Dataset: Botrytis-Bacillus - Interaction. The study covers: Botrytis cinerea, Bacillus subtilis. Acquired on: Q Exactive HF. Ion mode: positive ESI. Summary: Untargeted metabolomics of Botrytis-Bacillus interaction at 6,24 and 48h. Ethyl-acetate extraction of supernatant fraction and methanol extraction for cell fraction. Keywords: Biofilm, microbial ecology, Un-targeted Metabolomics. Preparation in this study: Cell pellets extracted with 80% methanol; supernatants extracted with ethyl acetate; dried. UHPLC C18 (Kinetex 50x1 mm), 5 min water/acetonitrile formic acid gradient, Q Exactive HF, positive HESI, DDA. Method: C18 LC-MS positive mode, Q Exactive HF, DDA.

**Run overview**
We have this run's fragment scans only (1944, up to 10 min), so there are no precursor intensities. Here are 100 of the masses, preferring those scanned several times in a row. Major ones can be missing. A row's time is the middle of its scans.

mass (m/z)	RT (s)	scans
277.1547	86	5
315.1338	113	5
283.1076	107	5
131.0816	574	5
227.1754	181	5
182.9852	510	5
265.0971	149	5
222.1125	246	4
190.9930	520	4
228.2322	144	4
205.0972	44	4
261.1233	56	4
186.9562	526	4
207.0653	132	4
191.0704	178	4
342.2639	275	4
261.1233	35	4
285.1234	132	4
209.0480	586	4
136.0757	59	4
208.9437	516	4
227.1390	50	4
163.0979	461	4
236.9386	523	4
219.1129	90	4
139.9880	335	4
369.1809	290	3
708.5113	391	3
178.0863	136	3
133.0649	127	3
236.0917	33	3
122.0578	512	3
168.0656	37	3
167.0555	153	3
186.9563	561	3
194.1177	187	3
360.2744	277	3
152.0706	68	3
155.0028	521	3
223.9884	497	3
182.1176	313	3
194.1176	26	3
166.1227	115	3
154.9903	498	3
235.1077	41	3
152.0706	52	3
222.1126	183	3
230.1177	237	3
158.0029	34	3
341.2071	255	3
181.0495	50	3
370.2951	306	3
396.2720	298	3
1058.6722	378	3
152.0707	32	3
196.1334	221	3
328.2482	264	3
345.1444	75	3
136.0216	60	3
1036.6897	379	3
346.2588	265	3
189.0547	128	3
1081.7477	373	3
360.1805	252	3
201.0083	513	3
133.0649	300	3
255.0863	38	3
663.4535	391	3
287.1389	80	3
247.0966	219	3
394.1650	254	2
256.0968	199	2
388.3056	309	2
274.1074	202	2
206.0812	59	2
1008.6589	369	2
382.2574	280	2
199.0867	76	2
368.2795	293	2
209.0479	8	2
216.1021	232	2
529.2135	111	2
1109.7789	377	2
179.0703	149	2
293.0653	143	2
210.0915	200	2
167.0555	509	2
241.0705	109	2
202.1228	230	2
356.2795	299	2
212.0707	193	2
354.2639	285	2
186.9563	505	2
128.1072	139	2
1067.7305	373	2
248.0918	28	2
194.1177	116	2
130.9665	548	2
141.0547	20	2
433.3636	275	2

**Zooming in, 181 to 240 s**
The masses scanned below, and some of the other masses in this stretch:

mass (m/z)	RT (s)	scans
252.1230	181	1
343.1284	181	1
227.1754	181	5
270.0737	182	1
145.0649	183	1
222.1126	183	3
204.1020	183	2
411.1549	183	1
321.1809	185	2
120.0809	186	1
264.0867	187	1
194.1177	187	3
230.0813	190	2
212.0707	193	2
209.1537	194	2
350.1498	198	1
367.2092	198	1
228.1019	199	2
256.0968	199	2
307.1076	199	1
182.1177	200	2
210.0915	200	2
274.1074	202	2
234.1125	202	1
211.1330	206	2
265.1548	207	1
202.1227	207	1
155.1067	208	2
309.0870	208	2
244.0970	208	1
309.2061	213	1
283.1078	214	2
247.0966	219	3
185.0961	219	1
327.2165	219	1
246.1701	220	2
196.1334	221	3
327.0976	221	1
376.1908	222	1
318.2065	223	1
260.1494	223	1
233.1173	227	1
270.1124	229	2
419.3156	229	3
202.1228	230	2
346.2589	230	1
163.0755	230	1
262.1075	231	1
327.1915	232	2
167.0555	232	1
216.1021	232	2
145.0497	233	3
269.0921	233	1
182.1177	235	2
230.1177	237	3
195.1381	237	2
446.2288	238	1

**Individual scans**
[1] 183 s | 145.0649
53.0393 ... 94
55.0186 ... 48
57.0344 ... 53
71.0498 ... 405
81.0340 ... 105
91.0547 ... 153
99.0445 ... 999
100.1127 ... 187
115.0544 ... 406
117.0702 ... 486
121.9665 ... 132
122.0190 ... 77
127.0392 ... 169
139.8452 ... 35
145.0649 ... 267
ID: The ion is C10H9O+.

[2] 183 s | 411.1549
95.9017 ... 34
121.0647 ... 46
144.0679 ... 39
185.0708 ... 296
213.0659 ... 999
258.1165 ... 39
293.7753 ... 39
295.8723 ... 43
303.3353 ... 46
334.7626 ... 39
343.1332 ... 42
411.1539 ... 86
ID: Formula candidates: C22H23N2O6+, score 0.61. If right, neutral C22H22N2O6, [M+H]+. Under C22H23N2O6+: assigned ions: 213.0659 C12H9N2O2+, 185.0708 C11H9N2O+, 121.0647 C8H9O+. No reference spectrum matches.

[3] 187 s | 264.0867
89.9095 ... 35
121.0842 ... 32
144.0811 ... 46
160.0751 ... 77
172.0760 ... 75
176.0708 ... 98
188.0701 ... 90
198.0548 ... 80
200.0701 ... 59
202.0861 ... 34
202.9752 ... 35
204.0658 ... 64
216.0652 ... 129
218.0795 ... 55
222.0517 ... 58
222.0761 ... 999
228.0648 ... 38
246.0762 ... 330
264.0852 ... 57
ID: Likely formula C13H13NO5 ([M+H]+, ion C13H14NO5+).
Peak formulas, by exact mass:
264.0852: C13H14NO5+ precursor
246.0762: C13H12NO4+
222.0761: C11H12NO4+
216.0652: C12H10NO3+
204.0658: C11H10NO3+
200.0701: C12H10NO2+
198.0548: C12H8NO2+
188.0701: C11H10NO2+
176.0708: C10H10NO2+
172.0760: C11H10NO+
160.0751: C10H10NO+
144.0811: C10H10N+

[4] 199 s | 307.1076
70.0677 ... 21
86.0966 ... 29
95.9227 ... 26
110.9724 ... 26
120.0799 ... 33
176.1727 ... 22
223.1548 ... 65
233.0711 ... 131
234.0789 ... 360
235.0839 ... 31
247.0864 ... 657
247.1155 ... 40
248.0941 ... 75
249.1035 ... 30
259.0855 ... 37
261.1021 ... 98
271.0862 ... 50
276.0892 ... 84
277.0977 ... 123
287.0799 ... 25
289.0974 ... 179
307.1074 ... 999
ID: Likely formula C18H14N2O3 ([M+H]+, ion C18H15N2O3+).
Peak formulas, by exact mass:
307.1074: C18H15N2O3+ precursor
289.0974: C18H13N2O2+
277.0977: C17H13N2O2+
276.0892: C17H12N2O2+•
271.0862: C18H11N2O+
261.1021: C17H13N2O+
249.1035: C16H13N2O+
248.0941: C16H12N2O+•
247.0864: C16H11N2O+
234.0789: C15H10N2O+•
233.0711: C15H9N2O+

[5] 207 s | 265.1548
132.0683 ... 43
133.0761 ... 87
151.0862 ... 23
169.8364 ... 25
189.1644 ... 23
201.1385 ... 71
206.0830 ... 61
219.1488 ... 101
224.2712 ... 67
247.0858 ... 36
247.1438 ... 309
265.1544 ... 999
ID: Likely formula C14H20N2O3 ([M+H]+, ion C14H21N2O3+).
Peak formulas, by exact mass:
265.1544: C14H21N2O3+ precursor
247.1438: C14H19N2O2+
219.1488: C13H19N2O+
201.1385: C13H17N2+
151.0862: C8H11N2O+
133.0761: C8H9N2+
132.0683: C8H8N2+•

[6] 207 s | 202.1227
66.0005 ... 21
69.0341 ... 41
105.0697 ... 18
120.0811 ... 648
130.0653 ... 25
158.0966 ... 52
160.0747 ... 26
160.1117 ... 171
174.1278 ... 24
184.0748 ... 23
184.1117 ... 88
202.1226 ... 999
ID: The ion is C13H16NO+.
Peak formulas, by exact mass:
202.1226: C13H16NO+ precursor
184.1117: C13H14N+
160.1117: C11H14N+
158.0966: C11H12N+
120.0811: C8H10N+
69.0341: C4H5O+

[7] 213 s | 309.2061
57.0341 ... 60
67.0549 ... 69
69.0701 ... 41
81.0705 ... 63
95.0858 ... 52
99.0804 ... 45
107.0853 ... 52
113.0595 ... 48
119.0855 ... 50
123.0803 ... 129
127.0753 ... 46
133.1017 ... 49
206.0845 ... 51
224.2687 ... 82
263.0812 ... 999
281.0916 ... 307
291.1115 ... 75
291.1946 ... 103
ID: Ion formula probably C18H29O4+. This ion alone may not settle the call. Some main peaks are unassigned, so the spectrum may be mixed.

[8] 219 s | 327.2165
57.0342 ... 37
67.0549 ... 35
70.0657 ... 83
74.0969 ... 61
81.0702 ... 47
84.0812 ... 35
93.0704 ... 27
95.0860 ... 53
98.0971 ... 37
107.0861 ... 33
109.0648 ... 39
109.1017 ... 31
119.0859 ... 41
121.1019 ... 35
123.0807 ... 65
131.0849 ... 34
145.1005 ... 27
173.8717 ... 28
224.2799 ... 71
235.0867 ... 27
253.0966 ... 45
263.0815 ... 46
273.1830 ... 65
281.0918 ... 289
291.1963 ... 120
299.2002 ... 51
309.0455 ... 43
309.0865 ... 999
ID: Neutral losses: 2 H2O to 291.1963. Fragments with one fitting formula: 123.0807 C8H11O+, 95.0860 C7H11+, 74.0969 C4H12N+, 70.0657 C4H8N+. No formula scored well. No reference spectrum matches.

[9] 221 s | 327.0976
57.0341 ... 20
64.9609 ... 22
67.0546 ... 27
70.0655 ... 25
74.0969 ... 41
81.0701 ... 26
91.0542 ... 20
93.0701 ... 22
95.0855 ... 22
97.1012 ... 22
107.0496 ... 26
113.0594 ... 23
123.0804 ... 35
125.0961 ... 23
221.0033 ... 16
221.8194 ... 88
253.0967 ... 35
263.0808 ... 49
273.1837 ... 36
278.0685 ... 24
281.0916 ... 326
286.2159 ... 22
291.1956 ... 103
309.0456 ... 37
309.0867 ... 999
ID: Likely formula C17H14N2O5 ([M+H]+, ion C17H15N2O5+).
Peak formulas, by exact mass:
309.0867: C17H13N2O4+

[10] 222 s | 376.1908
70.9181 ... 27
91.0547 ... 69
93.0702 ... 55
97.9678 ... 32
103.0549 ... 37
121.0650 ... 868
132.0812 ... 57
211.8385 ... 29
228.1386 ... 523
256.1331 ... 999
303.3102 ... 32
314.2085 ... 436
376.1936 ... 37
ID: Ion formula probably C24H26NO3+.
Peak formulas, by exact mass:
376.1936: C24H26NO3+ precursor
256.1331: C16H18NO2+
228.1386: C15H18NO+
132.0812: C9H10N+
121.0650: C8H9O+
93.0702: C7H9+
91.0547: C7H7+

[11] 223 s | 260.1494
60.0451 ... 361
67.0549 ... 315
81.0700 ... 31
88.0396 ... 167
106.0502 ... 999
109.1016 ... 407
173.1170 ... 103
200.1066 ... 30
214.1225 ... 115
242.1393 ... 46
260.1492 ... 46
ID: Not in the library, but it fragments like 3-hydroxynonanoyl serine (CCCCCCC(O)CC(=O)NC(CO)C(=O)O) offset by -2.0157 = -H2. Ion C12H22NO5+, neutral C12H21NO5. The formula is firmer than the structure.
Peak formulas, by exact mass:
260.1492: C12H22NO5+ precursor
242.1393: C12H20NO4+
109.1016: C8H13+
106.0502: C3H8NO3+
88.0396: C3H6NO2+
81.0700: C6H9+
67.0549: C5H7+
60.0451: C2H6NO+

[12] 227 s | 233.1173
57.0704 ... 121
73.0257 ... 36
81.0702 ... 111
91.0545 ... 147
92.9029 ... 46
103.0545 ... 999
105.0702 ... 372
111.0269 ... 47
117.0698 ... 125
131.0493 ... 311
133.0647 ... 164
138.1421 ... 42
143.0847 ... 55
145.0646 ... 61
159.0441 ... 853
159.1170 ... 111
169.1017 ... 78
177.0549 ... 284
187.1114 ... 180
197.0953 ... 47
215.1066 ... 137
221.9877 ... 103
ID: The ion is C14H17O3+.
Peak formulas, by exact mass:
215.1066: C14H15O2+
187.1114: C13H15O+
177.0549: C10H9O3+
169.1017: C13H13+
159.1170: C12H15+
159.0441: C10H7O2+
145.0646: C10H9O+
133.0647: C9H9O+
131.0493: C9H7O+
117.0698: C9H9+
105.0702: C8H9+
103.0545: C8H7+
91.0545: C7H7+
81.0702: C6H9+
57.0704: C4H9+

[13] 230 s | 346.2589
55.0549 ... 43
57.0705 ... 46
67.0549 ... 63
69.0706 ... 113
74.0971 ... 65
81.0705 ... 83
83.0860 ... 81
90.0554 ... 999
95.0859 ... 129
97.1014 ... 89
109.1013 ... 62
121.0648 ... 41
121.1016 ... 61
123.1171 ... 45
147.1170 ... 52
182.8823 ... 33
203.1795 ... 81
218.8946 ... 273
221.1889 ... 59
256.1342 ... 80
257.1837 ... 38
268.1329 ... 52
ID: Likely formula C18H35NO5 ([M+H]+, ion C18H36NO5+). Likely class: Carboxylic acids and derivatives.
Peak formulas, by exact mass:
203.1795: C15H23+
147.1170: C11H15+
123.1171: C9H15+
121.1016: C9H13+
121.0648: C8H9O+
109.1013: C8H13+
97.1014: C7H13+
95.0859: C7H11+
90.0554: C3H8NO2+
83.0860: C6H11+
81.0705: C6H9+
74.0971: C4H12N+
69.0706: C5H9+
67.0549: C5H7+
57.0705: C4H9+
55.0549: C4H7+

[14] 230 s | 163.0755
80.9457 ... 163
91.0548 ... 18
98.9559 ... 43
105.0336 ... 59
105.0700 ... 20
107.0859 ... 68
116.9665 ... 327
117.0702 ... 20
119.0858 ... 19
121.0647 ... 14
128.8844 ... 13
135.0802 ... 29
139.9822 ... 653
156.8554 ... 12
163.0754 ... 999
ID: The ion is C10H11O2+. This ion alone may not settle the call. Some main peaks are unassigned, so the spectrum may be mixed.

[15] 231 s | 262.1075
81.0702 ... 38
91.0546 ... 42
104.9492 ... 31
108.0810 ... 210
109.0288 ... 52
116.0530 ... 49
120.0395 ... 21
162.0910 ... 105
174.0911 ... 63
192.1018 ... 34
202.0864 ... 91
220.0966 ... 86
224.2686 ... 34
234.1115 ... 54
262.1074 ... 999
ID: Ion formula probably C14H16NO4+.
Peak formulas, by exact mass:
262.1074: C14H16NO4+ precursor
220.0966: C12H14NO3+
202.0864: C12H12NO2+
192.1018: C11H14NO2+
174.0911: C11H12NO+
162.0910: C10H12NO+
109.0288: C6H5O2+
108.0810: C7H10N+
91.0546: C7H7+
81.0702: C6H9+

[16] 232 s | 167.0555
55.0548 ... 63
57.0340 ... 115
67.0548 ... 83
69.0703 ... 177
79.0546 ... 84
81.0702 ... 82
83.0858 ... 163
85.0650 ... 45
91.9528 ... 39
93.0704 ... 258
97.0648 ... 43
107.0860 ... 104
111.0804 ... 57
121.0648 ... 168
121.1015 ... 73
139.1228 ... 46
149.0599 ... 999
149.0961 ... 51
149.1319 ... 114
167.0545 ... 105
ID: Fragments with one fitting formula: 57.0340 C3H5O+. No formula scored well. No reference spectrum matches.

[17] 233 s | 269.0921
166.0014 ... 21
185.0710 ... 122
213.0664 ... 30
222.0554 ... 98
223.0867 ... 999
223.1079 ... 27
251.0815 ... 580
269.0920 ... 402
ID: Tentatively 4-oxo-4-(9H-pyrido[3,4-b]indol-1-yl)butanoic acid, O=C(O)CCC(=O)c1nccc2c1[nH]c1ccccc12 (C15H12N2O3, [M+H]+).
Chance of each structure for C15H12N2O3 [M+H]+:
4-oxo-4-(9H-pyrido[3,4-b]indol-1-yl)butanoic acid, O=C(O)CCC(=O)c1nccc2c1[nH]c1ccccc12 (0.54)
none of these (0.46)
Peak formulas, by exact mass:
269.0920: C15H13N2O3+ precursor
251.0815: C15H11N2O2+
223.0867: C14H11N2O+
222.0554: C14H8NO2+
185.0710: C11H9N2O+

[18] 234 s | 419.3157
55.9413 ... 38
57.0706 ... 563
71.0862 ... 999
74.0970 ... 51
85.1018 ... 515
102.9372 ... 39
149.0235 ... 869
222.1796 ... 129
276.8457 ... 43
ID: Likely formula C26H42O4 ([M+H]+, ion C26H43O4+). Likely class: Benzene and substituted derivatives.
Peak formulas, by exact mass:
149.0235: C8H5O3+
85.1018: C6H13+
71.0862: C5H11+
57.0706: C4H9+

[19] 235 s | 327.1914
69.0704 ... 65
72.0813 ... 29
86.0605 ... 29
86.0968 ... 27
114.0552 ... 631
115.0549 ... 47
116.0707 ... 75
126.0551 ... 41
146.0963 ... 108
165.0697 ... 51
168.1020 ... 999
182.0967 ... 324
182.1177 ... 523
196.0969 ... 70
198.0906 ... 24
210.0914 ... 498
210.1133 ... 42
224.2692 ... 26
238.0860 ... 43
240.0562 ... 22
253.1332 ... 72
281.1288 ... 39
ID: Ion formula probably C16H27N2O5+.
Peak formulas, by exact mass:
210.1133: C11H16NO3+
210.0914: C14H12NO+
196.0969: C10H14NO3+
182.1177: C10H16NO2+
182.0967: C13H12N+
168.1020: C9H14NO2+
165.0697: C13H9+
146.0963: C10H12N+
126.0551: C6H8NO2+
116.0707: C5H10NO2+
115.0549: C9H7+
114.0552: C5H8NO2+
69.0704: C5H9+

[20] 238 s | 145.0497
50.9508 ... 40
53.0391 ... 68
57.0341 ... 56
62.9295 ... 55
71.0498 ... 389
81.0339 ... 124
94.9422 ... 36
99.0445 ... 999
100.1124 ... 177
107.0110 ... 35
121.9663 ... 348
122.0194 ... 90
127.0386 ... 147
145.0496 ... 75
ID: The ion is C6H9O4+. Possibly formed in the source.
Peak formulas, by exact mass:
145.0496: C6H9O4+ precursor
127.0386: C6H7O3+
99.0445: C5H7O2+
81.0339: C5H5O+
71.0498: C4H7O+
57.0341: C3H5O+
53.0391: C4H5+

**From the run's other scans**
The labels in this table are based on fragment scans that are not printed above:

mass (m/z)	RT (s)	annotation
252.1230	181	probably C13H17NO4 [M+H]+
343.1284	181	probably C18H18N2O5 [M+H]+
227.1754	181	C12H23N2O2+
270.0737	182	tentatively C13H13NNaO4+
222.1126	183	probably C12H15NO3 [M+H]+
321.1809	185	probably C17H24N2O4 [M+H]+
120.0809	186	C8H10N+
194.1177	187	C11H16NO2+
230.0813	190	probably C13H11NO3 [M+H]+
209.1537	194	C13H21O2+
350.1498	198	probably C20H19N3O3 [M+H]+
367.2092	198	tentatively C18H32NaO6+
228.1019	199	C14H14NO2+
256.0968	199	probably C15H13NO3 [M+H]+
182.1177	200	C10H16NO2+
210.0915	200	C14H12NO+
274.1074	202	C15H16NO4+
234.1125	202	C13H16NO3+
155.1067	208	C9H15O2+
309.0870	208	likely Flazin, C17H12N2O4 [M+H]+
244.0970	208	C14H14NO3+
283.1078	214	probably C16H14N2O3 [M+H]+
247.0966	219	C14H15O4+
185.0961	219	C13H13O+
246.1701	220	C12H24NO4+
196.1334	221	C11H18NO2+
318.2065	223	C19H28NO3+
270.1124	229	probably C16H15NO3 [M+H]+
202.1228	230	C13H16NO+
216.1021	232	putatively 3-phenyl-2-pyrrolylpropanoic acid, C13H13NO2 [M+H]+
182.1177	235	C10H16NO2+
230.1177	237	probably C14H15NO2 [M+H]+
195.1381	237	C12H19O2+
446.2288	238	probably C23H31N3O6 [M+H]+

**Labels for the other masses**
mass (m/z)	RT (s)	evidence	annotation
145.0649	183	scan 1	probably C10H9O+
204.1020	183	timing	probably [M+H-H2O]+ of the molecule that gives 222.1126 (C12H15NO3)
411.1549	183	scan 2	unknown
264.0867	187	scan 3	probably C13H13NO5 [M+H]+
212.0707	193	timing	probably [M+H-H2O]+ of the molecule that gives 230.0813 (C13H11NO3)
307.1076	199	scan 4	probably C18H14N2O3 [M+H]+
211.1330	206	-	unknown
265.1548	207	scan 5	probably C14H20N2O3 [M+H]+
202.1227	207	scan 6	C13H16NO+
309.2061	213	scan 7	tentatively C18H29O4+ (the spectrum may be mixed)
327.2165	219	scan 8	unknown
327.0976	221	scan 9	probably C17H14N2O5 [M+H]+
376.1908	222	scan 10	tentatively C24H26NO3+
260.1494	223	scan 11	C12H22NO5+
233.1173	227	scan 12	C14H17O3+
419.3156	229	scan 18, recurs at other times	probably C26H42O4 [M+H]+ (perhaps background, or a peak's tail)
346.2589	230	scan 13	probably C18H35NO5 [M+H]+
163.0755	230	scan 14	probably C10H11O2+ (the spectrum may be mixed)
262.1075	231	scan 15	tentatively C14H16NO4+
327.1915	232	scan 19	tentatively C16H27N2O5+
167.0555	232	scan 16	unknown
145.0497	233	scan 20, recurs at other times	C6H9O4+ (perhaps background, or a peak's tail)
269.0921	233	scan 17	tentatively 4-oxo-4-(9H-pyrido[3,4-b]indol-1-yl)butanoic acid, C15H12N2O3 [M+H]+

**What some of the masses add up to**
- At 183 s, 2 masses probably come from one molecule, C12H15NO3: 222.1126 [M+H]+ and 204.1020 [M+H-H2O]+.
- At 190 s, 2 masses probably come from one molecule, C13H11NO3: 230.0813 [M+H]+ and 212.0707 [M+H-H2O]+.